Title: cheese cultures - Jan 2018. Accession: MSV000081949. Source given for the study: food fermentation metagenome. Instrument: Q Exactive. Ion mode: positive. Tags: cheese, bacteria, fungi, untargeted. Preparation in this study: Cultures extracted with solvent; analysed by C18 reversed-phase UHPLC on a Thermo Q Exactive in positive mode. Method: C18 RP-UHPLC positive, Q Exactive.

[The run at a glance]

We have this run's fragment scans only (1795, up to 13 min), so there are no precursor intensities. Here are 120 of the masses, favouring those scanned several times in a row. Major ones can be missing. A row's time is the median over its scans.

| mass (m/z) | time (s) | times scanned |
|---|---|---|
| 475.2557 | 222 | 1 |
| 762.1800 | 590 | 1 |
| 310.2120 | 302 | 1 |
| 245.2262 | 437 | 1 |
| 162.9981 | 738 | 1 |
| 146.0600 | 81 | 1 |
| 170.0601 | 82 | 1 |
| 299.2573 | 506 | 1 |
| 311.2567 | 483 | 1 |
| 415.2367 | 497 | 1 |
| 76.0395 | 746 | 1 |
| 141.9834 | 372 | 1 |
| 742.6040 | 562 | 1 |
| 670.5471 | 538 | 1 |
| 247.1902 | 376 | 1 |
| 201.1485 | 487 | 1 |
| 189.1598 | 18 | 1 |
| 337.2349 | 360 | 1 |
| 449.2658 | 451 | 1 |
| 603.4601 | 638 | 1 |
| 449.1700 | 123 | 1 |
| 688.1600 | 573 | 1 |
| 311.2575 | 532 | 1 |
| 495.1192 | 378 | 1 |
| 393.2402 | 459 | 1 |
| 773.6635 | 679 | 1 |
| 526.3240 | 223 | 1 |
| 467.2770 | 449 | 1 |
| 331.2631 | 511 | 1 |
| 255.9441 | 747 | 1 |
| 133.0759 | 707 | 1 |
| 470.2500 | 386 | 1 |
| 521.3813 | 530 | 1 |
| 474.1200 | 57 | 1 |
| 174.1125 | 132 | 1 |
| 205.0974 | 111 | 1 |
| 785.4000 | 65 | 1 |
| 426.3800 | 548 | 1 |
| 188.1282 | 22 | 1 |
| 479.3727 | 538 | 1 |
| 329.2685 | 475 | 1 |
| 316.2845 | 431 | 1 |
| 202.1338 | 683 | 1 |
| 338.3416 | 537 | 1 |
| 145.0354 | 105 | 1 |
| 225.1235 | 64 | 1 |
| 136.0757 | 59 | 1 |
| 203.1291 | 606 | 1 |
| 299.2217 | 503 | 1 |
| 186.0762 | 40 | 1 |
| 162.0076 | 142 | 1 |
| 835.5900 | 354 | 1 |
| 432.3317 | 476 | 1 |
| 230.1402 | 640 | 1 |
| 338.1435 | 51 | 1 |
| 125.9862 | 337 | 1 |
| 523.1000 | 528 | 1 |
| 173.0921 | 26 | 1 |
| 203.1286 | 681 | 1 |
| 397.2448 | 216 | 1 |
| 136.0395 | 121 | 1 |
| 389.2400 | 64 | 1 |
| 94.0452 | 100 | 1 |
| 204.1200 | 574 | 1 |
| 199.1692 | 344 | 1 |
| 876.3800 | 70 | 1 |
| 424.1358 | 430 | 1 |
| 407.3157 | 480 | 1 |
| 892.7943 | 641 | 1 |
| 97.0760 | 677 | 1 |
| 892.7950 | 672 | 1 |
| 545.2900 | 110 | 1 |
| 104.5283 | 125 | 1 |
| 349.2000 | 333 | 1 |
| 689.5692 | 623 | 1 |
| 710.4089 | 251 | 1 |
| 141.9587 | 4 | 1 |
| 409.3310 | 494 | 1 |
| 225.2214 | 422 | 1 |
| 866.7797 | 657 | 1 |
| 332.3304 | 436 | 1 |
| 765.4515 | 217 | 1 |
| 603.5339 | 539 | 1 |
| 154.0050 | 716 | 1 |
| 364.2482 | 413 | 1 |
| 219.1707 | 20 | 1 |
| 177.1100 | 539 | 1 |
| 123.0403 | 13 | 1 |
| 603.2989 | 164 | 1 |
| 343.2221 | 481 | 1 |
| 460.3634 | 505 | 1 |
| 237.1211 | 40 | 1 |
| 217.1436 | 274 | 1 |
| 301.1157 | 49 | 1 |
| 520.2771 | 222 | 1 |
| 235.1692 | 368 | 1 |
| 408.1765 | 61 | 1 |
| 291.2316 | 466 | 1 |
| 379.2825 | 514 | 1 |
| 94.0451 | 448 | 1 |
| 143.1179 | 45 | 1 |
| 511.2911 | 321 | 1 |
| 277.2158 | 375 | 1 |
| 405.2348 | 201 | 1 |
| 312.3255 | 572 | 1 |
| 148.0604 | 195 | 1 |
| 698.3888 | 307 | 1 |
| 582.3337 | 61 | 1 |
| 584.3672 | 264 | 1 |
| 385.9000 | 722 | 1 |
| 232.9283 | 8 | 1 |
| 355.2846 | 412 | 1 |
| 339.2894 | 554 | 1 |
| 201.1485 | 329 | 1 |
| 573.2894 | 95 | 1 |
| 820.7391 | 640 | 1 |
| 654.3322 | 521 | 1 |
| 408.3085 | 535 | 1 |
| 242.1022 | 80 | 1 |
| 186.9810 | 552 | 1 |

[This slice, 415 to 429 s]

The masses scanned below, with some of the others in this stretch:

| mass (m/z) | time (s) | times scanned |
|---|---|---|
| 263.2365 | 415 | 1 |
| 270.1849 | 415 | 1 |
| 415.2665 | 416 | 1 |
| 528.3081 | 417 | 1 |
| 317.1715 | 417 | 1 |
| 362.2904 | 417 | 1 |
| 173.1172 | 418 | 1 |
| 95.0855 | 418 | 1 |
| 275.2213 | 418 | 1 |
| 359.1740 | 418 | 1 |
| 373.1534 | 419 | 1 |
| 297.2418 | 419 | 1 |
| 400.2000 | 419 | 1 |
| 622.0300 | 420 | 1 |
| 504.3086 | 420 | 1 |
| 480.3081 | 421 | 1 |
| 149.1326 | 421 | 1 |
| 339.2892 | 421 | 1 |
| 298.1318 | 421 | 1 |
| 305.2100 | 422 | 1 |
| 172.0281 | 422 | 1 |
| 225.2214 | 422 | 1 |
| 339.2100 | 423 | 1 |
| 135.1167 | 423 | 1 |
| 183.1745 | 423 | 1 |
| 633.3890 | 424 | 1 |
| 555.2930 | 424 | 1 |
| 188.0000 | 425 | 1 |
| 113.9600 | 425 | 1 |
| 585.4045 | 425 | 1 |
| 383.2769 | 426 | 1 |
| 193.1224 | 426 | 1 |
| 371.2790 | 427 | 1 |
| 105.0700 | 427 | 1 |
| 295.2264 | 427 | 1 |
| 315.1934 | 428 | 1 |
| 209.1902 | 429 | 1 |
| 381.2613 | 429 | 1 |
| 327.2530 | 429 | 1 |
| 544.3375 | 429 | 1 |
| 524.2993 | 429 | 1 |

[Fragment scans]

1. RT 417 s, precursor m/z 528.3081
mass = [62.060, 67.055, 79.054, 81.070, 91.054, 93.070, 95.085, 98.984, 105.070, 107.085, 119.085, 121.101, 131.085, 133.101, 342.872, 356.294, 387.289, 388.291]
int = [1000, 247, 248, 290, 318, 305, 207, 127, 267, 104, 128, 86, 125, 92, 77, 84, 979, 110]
LPE 22:5, C27H46NO7P, [M+H]+; lysophosphatidylethanolamine by its class-specific fragments.
Peaks: 387.289 C25H39O3+ (C2H8NO4P lost); 356.294 C24H38NO+ (C3H9O6P lost); 133.101 C10H13+; 131.085 C10H11+; 121.101 C9H13+; 119.085 C9H11+; 107.085 C8H11+; 105.070 C8H9+; 98.984 H4O4P+; 95.085 C7H11+; 93.070 C7H9+; 91.054 C7H7+; 81.070 C6H9+; 79.054 C6H7+; 67.055 C5H7+; 62.060 C2H8NO+

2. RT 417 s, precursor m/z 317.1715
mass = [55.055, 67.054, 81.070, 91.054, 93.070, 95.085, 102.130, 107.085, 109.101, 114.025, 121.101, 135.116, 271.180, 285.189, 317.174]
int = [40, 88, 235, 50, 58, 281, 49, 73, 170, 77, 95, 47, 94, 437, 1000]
Low-mass fragments fit 135.116 C10H15+, 121.101 C9H13+, 109.101 C8H13+, 107.085 C8H11+, 95.085 C7H11+, 93.070 C7H9+, 91.054 C7H7+, 81.070 C6H9+, 67.054 C5H7+, 55.055 C4H7+.

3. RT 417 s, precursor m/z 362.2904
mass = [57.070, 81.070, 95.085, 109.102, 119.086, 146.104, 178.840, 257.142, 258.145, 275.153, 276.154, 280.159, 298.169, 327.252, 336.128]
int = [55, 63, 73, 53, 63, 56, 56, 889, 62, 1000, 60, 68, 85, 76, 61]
Tentative composition C19H40NO5+. This ion alone may not settle the call. Much of the strong signal is not assigned to this ion.

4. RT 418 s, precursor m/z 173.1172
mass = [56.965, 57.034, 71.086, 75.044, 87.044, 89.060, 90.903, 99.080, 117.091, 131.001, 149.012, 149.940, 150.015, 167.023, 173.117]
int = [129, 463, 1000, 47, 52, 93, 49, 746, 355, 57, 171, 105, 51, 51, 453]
Composition C9H17O3+; not identified further. (p = 1.00).
Peaks: 173.117 C9H17O3+ (precursor); 117.091 C6H13O2+ (C3H4O lost); 99.080 C6H11O+ (C3H6O2 lost); 89.060 C4H9O2+ (C5H8O lost); 87.044 C4H7O2+ (C5H10O lost); 75.044 C3H7O2+ (C6H10O lost); 71.086 C5H11+ (C4H6O3 lost); 57.034 C3H5O+ (C6H12O2 lost)
Candidates, with the chance of each: [(2R)-2,3-dihydroxypropyl] hexanoate, CCCCCC(=O)OCC(O)CO as [M+H-H2O]+, p=0.28; oxiran-2-ylmethyl hexanoate, CCCCCC(=O)OCC1CO1 as [M+H]+, p=0.07; none of these, p=0.65

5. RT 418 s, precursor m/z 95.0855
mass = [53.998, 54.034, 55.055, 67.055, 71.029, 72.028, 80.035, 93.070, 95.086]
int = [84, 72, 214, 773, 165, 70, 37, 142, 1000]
Tentative composition C7H11+. Possibly formed in the source. (p = 0.68).
Peaks: 95.086 C7H11+ (precursor); 67.055 C5H7+ (C2H4 lost); 55.055 C4H7+ (C3H4 lost)

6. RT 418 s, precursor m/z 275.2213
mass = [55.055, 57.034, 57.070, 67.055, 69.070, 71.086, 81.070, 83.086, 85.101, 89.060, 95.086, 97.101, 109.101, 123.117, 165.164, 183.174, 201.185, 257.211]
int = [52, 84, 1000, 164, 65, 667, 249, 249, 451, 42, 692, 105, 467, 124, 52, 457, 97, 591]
[M+H]+ of MG 12:0, C15H30O4. (p = 0.95).
Peaks: 257.211 C15H29O3+ (H2O lost); 201.185 C12H25O2+ (C3H6O2 lost); 183.174 C12H23O+ (C3H8O3 lost); 165.164 C12H21+; 123.117 C9H15+; 109.101 C8H13+; 97.101 C7H13+ (C8H18O4 lost); 95.086 C7H11+; 85.101 C6H13+ (C9H18O4 lost); 83.086 C6H11+ (C9H20O4 lost); 81.070 C6H9+; 71.086 C5H11+; 69.070 C5H9+; 67.055 C5H7+; 57.070 C4H9+; 57.034 C3H5O+; 55.055 C4H7+

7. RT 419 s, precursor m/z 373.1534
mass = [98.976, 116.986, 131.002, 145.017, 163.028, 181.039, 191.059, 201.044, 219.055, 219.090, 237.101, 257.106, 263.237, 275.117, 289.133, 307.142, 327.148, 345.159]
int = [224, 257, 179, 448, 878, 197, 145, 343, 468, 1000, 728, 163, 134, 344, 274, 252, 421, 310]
Reads as metal adduct ion. (p = 0.53)

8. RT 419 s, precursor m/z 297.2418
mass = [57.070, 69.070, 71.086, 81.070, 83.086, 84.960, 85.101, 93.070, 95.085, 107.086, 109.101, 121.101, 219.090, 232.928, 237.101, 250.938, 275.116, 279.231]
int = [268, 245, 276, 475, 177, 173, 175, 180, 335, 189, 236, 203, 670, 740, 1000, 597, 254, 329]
Composition C18H33O3+; not identified further. Much of the strong signal is not assigned to this ion.

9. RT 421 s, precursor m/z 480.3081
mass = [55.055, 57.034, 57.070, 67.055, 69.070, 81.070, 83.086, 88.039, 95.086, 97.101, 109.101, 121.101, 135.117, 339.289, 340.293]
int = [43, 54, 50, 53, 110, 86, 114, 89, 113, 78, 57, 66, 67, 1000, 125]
[M+H]+ of LPE 18:1, C23H46NO7P (rule-based lipid annotation).
Peaks: 339.289 C21H39O3+ (C2H8NO4P lost); 135.117 C10H15+; 121.101 C9H13+; 109.101 C8H13+; 97.101 C7H13+; 95.086 C7H11+; 88.039 C3H6NO2+; 83.086 C6H11+; 81.070 C6H9+; 69.070 C5H9+; 67.055 C5H7+; 57.070 C4H9+; 57.034 C3H5O+; 55.055 C4H7+

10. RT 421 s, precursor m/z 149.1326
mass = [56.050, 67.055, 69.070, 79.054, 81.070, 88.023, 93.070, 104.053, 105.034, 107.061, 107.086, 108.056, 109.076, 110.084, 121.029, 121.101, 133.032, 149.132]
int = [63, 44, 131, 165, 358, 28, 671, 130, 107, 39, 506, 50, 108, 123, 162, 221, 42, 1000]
Composition C11H17+; not identified further. (p = 1.00).
Peaks: 149.132 C11H17+ (precursor); 121.101 C9H13+ (C2H4 lost); 107.086 C8H11+ (C3H6 lost); 93.070 C7H9+ (C4H8 lost); 81.070 C6H9+ (C5H8 lost); 79.054 C6H7+ (C5H10 lost); 69.070 C5H9+ (C6H8 lost); 67.055 C5H7+ (C6H10 lost)

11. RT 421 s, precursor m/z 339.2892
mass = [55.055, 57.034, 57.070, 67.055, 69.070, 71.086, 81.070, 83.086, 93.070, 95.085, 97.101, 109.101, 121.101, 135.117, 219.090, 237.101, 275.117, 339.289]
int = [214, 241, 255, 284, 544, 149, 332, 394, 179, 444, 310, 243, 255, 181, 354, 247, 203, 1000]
Composition C21H39O3+; not identified further. (p = 1.00). Class: Glycerolipids.
Peaks: 339.289 C21H39O3+ (precursor); 135.117 C10H15+; 121.101 C9H13+; 109.101 C8H13+; 97.101 C7H13+; 95.085 C7H11+; 93.070 C7H9+; 83.086 C6H11+; 81.070 C6H9+; 71.086 C5H11+; 69.070 C5H9+; 67.055 C5H7+; 57.070 C4H9+; 57.034 C3H5O+; 55.055 C4H7+

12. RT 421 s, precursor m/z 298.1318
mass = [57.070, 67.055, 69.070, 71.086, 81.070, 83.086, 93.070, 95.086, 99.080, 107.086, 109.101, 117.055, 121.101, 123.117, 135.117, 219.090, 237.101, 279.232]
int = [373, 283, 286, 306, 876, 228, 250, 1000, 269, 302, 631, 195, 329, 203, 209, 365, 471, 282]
Low-mass fragments fit 135.117 C10H15+, 123.117 C9H15+, 121.101 C9H13+, 117.055 C5H9O3+, 109.101 C8H13+, 107.086 C8H11+, 99.080 C6H11O+, 95.086 C7H11+, 93.070 C7H9+, 83.086 C6H11+, 81.070 C6H9+, 71.086 C5H11+, 69.070 C5H9+, 67.055 C5H7+, 57.070 C4H9+. Tentative formulas, best first: C14H21ClN3O2+ 0.18; C11H24NO6S+ 0.12.

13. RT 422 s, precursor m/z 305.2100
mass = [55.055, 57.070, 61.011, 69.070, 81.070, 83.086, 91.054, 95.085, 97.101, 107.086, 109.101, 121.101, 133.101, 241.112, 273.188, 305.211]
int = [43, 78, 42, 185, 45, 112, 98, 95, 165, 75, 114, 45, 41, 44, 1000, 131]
Tentative composition C19H29O3+. Much of the strong signal is not assigned to this ion.

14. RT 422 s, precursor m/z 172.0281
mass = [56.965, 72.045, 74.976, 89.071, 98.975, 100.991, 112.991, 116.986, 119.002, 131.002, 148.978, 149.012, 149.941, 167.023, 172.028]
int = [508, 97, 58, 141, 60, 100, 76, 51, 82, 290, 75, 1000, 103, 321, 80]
Probably not a sample metabolite as such: calcium adduct ion, CaC6H9N2Na+. (p = 0.75)

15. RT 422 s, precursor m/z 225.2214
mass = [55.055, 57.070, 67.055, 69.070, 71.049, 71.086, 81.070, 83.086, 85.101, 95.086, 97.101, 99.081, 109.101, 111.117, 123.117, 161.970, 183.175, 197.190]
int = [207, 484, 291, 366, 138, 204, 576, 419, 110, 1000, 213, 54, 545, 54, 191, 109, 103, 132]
Composition C15H29O+; not identified further. (p = 1.00).
Peaks: 197.190 C13H25O+ (C2H4 lost); 183.175 C12H23O+ (C3H6 lost); 123.117 C9H15+ (C6H14O lost); 111.117 C8H15+ (C7H14O lost); 109.101 C8H13+ (C7H16O lost); 99.081 C6H11O+ (C9H18 lost); 97.101 C7H13+ (C8H16O lost); 95.086 C7H11+ (C8H18O lost); 85.101 C6H13+ (C9H16O lost); 83.086 C6H11+ (C9H18O lost); 81.070 C6H9+ (C9H20O lost); 71.086 C5H11+ (C10H18O lost); 71.049 C4H7O+ (C11H22 lost); 69.070 C5H9+ (C10H20O lost); 67.055 C5H7+ (C10H22O lost); 57.070 C4H9+ (C11H20O lost); 55.055 C4H7+ (C11H22O lost)

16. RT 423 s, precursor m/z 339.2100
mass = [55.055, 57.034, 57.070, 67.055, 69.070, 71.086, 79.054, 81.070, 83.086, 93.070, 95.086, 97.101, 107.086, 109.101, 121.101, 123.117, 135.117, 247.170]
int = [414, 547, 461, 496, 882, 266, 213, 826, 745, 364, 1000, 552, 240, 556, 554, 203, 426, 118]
Low-mass fragments fit 135.117 C10H15+, 123.117 C9H15+, 121.101 C9H13+, 109.101 C8H13+, 107.086 C8H11+, 97.101 C7H13+, 95.086 C7H11+, 93.070 C7H9+, 83.086 C6H11+, 81.070 C6H9+, 79.054 C6H7+, 71.086 C5H11+, 69.070 C5H9+, 67.055 C5H7+, 57.070 C4H9+, 57.034 C3H5O+, 55.055 C4H7+. Tentative formulas, best first: C26H27+ 0.45.

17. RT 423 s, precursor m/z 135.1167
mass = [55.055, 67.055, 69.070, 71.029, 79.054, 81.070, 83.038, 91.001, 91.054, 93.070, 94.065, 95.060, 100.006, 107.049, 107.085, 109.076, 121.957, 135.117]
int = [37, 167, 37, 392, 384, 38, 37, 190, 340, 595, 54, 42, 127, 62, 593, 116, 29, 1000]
Composition C10H15+; not identified further. (p = 0.99).
Peaks: 135.117 C10H15+ (precursor); 107.085 C8H11+ (C2H4 lost); 93.070 C7H9+ (C3H6 lost); 91.054 C7H7+ (C3H8 lost); 81.070 C6H9+ (C4H6 lost); 79.054 C6H7+ (C4H8 lost); 69.070 C5H9+ (C5H6 lost); 67.055 C5H7+ (C5H8 lost); 55.055 C4H7+ (C6H8 lost)

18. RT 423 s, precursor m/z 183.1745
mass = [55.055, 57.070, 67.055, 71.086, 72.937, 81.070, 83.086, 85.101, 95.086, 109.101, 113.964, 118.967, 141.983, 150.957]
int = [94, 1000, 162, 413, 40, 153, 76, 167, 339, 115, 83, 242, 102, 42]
[M+H-H2O]+ of C12H24O2; probably Dodecanoic acid, CCCCCCCCCCCC(=O)O or a near isomer. (p = 0.72).
Peaks: 109.101 C8H13+ (C4H10O lost); 95.086 C7H11+ (C5H12O lost); 85.101 C6H13+ (C6H10O lost); 83.086 C6H11+ (C6H12O lost); 81.070 C6H9+ (C6H14O lost); 71.086 C5H11+ (C7H12O lost); 67.055 C5H7+ (C7H16O lost); 57.070 C4H9+ (C8H14O lost); 55.055 C4H7+ (C8H16O lost)

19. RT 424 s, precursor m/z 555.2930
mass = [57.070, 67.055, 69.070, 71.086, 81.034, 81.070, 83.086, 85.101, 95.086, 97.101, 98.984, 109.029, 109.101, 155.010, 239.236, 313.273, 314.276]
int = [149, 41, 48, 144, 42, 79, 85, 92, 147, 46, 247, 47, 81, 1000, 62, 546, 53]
Likely the lipid LPI 16:0 (C25H49O12P, [M+H-H2O]+). (p = 0.83).
Peaks: 313.273 C19H37O3+; 239.236 C16H31O+; 155.010 C3H8O5P+; 109.101 C8H13+; 109.029 C6H5O2+; 98.984 H4O4P+; 97.101 C7H13+; 95.086 C7H11+; 85.101 C6H13+; 83.086 C6H11+; 81.070 C6H9+; 81.034 C5H5O+; 71.086 C5H11+; 69.070 C5H9+; 67.055 C5H7+; 57.070 C4H9+

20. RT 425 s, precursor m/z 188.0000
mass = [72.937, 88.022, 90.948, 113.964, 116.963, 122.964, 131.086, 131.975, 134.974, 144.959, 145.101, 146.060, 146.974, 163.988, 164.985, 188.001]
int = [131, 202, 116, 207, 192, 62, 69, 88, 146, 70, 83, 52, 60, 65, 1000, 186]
Reads as inorganic or metal-containing ion. (p = 0.80)

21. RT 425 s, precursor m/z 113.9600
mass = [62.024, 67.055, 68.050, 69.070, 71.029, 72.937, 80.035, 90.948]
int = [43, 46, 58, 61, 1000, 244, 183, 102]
Unknown.

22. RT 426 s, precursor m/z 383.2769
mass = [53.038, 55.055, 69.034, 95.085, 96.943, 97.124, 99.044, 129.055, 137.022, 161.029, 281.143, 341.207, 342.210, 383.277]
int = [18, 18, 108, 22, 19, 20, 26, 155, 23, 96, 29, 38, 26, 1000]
Low-mass fragments fit 129.055 C6H9O3+, 99.044 C5H7O2+, 95.085 C7H11+, 69.034 C4H5O+, 55.055 C4H7+, 53.038 C4H5+.

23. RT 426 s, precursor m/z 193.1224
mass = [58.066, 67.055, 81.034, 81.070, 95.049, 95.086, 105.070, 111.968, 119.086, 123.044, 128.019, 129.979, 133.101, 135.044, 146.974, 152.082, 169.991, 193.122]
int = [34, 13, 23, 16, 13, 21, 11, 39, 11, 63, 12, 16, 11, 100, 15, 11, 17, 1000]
Likely formula C12H16O2 ([M+H]+, ion C12H17O2+). (p = 0.84).
Peaks: 193.122 C12H17O2+ (precursor); 135.044 C8H7O2+ (C4H10 lost); 133.101 C10H13+ (C2H4O2 lost); 123.044 C7H7O2+ (C5H10 lost); 119.086 C9H11+ (C3H6O2 lost); 105.070 C8H9+ (C4H8O2 lost); 95.086 C7H11+ (C5H6O2 lost); 95.049 C6H7O+ (C6H10O lost); 81.070 C6H9+ (C6H8O2 lost); 81.034 C5H5O+ (C7H12O lost); 67.055 C5H7+ (C7H10O2 lost)

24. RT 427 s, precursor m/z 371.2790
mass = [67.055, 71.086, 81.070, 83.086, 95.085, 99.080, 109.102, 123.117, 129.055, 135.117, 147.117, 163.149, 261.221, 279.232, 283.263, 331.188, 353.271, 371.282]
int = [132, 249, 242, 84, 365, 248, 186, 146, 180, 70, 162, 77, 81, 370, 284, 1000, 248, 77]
Composition C21H39O5+; not identified further. (p = 1.00).
Peaks: 371.282 C21H39O5+ (precursor); 283.263 C18H35O2+ (C3H4O3 lost); 279.232 C18H31O2+ (C3H8O3 lost); 261.221 C18H29O+; 163.149 C12H19+; 147.117 C11H15+; 135.117 C10H15+; 129.055 C6H9O3+; 123.117 C9H15+; 109.102 C8H13+; 99.080 C6H11O+; 95.085 C7H11+; 83.086 C6H11+; 81.070 C6H9+; 71.086 C5H11+; 67.055 C5H7+

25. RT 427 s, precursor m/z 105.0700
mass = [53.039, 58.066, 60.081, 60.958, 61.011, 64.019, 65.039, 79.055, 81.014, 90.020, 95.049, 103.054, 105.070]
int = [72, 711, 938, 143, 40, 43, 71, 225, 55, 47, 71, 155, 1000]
Tentative composition C8H9+.

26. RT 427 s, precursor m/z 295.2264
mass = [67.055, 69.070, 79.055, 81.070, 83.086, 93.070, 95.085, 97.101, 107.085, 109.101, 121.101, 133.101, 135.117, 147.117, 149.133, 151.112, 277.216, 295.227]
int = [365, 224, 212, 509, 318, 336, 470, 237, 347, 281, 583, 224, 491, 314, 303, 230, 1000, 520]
Composition C18H31O3+; not identified further. (p = 1.00).
Peaks: 295.227 C18H31O3+ (precursor); 277.216 C18H29O2+ (H2O lost); 151.112 C10H15O+ (C8H16O2 lost); 149.133 C11H17+ (C7H14O3 lost); 147.117 C11H15+ (C7H16O3 lost); 135.117 C10H15+ (C8H16O3 lost); 133.101 C10H13+ (C8H18O3 lost); 121.101 C9H13+ (C9H18O3 lost); 109.101 C8H13+ (C10H18O3 lost); 107.085 C8H11+ (C10H20O3 lost); 97.101 C7H13+ (C11H18O3 lost); 95.085 C7H11+; 93.070 C7H9+; 83.086 C6H11+; 81.070 C6H9+; 79.055 C6H7+; 69.070 C5H9+; 67.055 C5H7+

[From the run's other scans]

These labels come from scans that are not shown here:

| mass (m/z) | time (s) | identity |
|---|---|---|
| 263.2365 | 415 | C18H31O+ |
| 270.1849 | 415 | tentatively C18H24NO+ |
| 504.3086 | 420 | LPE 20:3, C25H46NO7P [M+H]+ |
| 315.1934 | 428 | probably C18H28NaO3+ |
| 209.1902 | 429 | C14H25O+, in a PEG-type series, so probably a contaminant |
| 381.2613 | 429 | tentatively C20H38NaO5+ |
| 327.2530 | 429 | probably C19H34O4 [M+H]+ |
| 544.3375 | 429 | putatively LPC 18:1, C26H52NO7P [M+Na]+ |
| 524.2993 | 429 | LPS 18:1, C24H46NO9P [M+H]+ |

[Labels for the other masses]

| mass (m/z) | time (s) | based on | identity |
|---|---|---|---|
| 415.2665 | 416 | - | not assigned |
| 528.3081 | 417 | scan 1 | LPE 22:5, C27H46NO7P [M+H]+ |
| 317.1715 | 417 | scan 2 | not assigned |
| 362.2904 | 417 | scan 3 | tentatively C19H40NO5+ (the spectrum may be mixed) |
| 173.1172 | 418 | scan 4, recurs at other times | C9H17O3+ (perhaps background, or a peak's tail) |
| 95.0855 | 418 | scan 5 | tentatively C7H11+ |
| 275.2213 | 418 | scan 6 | MG 12:0, C15H30O4 [M+H]+ |
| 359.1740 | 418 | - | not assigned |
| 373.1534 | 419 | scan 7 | probably a metal adduct ion |
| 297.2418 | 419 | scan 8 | probably C18H33O3+ (the spectrum may be mixed), in a PEG-type series, so probably a contaminant |
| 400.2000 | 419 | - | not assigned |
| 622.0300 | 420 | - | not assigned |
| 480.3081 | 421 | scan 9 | LPE 18:1, C23H46NO7P [M+H]+ |
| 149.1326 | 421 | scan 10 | C11H17+ |
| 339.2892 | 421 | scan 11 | C21H39O3+ |
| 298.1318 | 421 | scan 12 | not assigned |
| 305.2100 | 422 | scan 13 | tentatively C19H29O3+ (the spectrum may be mixed) |
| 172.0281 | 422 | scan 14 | probably a calcium adduct ion |
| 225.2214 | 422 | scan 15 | C15H29O+ |
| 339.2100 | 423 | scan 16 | not assigned |
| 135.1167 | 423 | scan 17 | C10H15+ |
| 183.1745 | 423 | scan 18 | likely Dodecanoic acid or an isomer, C12H24O2 [M+H-H2O]+ |
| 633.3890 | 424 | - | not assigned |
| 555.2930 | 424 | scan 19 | likely LPI 16:0, C25H49O12P [M+H-H2O]+ |
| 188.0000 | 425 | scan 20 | probably an inorganic or metal-containing ion |
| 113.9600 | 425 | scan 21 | not assigned |
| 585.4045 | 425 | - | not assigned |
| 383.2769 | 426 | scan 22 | not assigned |
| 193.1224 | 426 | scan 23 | probably C12H16O2 [M+H]+ |
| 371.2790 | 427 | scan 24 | C21H39O5+ |
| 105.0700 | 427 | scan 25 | tentatively C8H9+ |
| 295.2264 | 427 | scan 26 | C18H31O3+ |